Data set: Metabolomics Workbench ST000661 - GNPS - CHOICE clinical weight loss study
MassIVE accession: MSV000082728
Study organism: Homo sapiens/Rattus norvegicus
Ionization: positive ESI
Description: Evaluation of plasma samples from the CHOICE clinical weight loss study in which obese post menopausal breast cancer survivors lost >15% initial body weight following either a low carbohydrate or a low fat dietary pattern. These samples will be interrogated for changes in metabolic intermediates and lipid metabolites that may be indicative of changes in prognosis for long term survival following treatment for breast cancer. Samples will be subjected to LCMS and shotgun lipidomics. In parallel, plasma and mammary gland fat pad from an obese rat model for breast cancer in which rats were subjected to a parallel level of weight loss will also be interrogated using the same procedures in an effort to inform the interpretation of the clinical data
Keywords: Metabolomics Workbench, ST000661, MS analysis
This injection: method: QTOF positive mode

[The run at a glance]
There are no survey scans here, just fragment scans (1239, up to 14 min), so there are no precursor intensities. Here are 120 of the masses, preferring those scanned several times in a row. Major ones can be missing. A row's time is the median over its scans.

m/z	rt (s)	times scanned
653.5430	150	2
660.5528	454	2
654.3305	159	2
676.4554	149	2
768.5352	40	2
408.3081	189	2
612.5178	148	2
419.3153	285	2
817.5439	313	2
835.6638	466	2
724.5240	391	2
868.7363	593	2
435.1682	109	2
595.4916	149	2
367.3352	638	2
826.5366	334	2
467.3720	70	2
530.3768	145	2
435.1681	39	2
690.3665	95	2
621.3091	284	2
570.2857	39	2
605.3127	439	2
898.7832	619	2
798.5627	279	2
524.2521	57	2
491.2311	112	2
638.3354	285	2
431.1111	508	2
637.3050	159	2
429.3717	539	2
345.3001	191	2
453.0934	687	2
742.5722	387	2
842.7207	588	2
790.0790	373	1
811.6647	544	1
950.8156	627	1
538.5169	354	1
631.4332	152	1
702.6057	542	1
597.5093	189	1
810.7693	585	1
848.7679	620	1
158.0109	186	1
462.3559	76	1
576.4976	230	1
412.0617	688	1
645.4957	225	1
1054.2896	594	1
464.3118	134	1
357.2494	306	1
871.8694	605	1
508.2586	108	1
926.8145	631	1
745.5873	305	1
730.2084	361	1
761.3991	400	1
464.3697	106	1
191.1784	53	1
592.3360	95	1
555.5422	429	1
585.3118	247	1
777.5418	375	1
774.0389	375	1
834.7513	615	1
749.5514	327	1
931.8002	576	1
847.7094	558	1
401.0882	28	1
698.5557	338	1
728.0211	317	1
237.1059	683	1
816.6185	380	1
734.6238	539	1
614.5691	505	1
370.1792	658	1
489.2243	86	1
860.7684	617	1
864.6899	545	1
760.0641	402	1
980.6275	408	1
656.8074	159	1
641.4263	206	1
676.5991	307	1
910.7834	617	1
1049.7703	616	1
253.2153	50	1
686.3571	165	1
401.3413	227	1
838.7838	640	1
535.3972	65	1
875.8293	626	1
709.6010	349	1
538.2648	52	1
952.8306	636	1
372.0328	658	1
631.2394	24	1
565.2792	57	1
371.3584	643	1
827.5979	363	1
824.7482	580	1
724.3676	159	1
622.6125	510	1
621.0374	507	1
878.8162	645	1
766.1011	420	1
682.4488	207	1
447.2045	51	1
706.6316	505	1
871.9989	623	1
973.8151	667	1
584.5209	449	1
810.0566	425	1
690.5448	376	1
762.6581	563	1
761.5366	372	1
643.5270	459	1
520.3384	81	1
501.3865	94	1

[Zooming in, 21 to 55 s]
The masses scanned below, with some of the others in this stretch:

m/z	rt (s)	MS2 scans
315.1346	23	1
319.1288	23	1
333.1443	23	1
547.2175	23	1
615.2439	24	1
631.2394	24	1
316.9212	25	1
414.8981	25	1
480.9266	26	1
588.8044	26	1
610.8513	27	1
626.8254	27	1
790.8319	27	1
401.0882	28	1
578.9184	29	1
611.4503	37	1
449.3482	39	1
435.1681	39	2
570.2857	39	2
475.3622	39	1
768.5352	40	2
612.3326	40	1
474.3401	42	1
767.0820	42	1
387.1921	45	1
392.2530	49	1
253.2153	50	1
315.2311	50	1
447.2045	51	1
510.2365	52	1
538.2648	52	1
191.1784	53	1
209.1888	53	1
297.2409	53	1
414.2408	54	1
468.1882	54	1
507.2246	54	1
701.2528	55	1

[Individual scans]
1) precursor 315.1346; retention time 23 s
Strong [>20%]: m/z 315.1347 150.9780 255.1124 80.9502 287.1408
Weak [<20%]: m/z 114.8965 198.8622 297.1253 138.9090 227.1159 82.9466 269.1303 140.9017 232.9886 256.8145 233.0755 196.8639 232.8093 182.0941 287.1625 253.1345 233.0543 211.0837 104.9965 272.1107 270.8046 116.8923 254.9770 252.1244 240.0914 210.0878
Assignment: Composition C17H19N2O4+; not identified further. A better scan would help confirm this.

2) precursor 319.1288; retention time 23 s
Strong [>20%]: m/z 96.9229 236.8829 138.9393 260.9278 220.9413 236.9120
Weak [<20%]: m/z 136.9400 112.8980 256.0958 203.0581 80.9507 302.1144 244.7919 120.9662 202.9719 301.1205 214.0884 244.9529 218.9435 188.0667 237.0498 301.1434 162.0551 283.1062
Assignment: Best ion formula, uncertain: C16H19N2O5+. A better scan would help confirm this. Much of the strong signal is not assigned to this ion.

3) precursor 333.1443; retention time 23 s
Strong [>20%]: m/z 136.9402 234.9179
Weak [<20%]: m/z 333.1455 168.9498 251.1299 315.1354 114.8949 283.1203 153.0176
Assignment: Best ion formula, uncertain: C17H21N2O5+. Possibly formed in the source. Much of the strong signal is not assigned to this ion.

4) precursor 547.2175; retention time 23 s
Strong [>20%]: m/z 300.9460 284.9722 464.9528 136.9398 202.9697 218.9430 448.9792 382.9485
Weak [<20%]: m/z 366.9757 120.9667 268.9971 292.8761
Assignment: Best ion formula, uncertain: C29H31N4O7+. A better scan would help confirm this. Much of the strong signal is not assigned to this ion.

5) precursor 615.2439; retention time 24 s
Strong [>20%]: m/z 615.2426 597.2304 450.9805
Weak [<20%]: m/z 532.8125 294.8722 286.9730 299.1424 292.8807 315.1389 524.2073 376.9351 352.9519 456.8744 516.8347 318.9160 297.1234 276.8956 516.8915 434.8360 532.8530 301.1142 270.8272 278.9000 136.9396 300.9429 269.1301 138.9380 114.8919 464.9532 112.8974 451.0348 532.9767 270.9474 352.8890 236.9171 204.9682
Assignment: Best ion formula, uncertain: C33H35N4O8+.

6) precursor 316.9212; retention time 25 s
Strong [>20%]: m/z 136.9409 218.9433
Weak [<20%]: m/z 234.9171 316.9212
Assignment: Likely salt cluster ion: C4H9O8PNaK2+.

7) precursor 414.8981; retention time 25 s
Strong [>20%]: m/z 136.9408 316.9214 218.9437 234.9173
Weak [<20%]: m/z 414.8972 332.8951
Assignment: Likely inorganic or metal-containing ion.

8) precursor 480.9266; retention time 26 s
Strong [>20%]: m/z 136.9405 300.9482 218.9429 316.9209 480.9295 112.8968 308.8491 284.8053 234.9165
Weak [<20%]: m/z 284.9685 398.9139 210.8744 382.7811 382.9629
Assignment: Likely inorganic or metal-containing ion.

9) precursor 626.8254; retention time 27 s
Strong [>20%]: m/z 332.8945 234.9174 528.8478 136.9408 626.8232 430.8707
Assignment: Likely inorganic or metal-containing ion.

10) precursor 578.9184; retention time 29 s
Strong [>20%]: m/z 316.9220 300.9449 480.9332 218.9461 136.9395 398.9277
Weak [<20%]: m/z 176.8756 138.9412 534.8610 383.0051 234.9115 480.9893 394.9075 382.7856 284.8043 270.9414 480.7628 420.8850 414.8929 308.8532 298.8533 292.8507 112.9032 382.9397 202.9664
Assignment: Likely inorganic or metal-containing ion.

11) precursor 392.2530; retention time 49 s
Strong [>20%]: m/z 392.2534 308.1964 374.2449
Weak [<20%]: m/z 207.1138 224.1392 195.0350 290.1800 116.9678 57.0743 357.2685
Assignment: Likely formula C21H33N3O4 ([M+H]+, ion C21H34N3O4+).
Annotated peaks:
- 207.1138 = C11H15N2O2+
- 224.1392 = C11H18N3O2+
- 308.1964 = C16H26N3O3+ (loss of C5H8O)
- 374.2449 = C21H32N3O3+ (loss of H2O)
- 392.2534 = C21H34N3O4+ (precursor)
Structure candidates for C21H33N3O4 [M+H]+, most likely first:
- CC(C)(C)C(=O)Nc1cc(NC(=O)C(C)(C)C)c(O)c(NC(=O)C(C)(C)C)c1 (in silico) (0.04)
- CC(C)CC(=O)Nc1cc(NC(=O)CC(C)C)c(O)c(NC(=O)CC(C)C)c1 (in silico) (0.04)
- CCCCC(=O)Nc1cc(NC(=O)CCCC)c(O)c(NC(=O)CCCC)c1 (in silico) (0.03)
- not listed (0.89)

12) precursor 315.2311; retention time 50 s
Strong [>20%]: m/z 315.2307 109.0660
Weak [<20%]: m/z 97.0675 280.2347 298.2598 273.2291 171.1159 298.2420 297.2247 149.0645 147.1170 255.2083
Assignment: Likely formula C21H30O2 ([M+H]+, ion C21H31O2+).

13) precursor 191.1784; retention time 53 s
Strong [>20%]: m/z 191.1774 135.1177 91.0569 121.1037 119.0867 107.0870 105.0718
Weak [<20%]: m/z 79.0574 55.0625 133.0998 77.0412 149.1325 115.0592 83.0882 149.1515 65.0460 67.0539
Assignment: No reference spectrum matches. No confident formula. Precursor loses C3H6 to 149.1325. By mass alone: 149.1325 C11H17+, 135.1177 C10H15+, 67.0539 C5H7+.

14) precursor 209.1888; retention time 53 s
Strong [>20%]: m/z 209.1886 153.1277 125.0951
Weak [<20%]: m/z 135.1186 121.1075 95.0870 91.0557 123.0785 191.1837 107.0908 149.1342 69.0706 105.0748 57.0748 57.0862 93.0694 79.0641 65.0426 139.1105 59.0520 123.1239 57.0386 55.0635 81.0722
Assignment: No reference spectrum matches. No confident formula. Precursor loses C4H8 to 153.1277. By mass alone: 153.1277 C10H17O+, 93.0694 C7H9+, 69.0706 C5H9+.

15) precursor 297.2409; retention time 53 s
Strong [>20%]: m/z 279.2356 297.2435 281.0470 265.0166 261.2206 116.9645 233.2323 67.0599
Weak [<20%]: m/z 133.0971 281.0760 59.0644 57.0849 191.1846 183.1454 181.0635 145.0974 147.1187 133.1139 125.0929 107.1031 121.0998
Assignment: Likely formula C18H32O3 ([M+H]+, ion C18H33O3+). Much of the strong signal is not assigned to this ion.

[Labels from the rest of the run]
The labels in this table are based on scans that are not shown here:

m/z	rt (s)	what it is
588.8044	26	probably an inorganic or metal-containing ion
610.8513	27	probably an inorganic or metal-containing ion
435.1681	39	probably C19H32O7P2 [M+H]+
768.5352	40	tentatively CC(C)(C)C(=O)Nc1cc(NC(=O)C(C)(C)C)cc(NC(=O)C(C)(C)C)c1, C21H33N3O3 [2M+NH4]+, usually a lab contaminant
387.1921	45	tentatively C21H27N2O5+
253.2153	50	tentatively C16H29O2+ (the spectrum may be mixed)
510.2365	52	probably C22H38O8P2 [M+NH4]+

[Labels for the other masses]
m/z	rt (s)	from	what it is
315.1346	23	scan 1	probably C17H19N2O4+
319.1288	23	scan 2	tentatively C16H19N2O5+ (the spectrum may be mixed)
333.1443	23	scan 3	tentatively C17H21N2O5+ (the spectrum may be mixed)
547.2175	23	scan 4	tentatively C29H31N4O7+ (the spectrum may be mixed)
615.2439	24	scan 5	tentatively C33H35N4O8+
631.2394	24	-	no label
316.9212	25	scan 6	probably a salt cluster ion
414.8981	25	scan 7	probably an inorganic or metal-containing ion
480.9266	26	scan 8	probably an inorganic or metal-containing ion
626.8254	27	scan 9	probably an inorganic or metal-containing ion
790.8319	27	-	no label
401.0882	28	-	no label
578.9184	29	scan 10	probably an inorganic or metal-containing ion
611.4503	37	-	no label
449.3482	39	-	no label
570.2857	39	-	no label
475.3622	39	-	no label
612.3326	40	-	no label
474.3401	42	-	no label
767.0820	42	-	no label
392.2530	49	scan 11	probably C21H33N3O4 [M+H]+
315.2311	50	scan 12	probably C21H30O2 [M+H]+
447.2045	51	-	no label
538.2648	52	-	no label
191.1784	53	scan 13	no label
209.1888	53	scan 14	no label
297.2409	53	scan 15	probably C18H32O3 [M+H]+ (the spectrum may be mixed)
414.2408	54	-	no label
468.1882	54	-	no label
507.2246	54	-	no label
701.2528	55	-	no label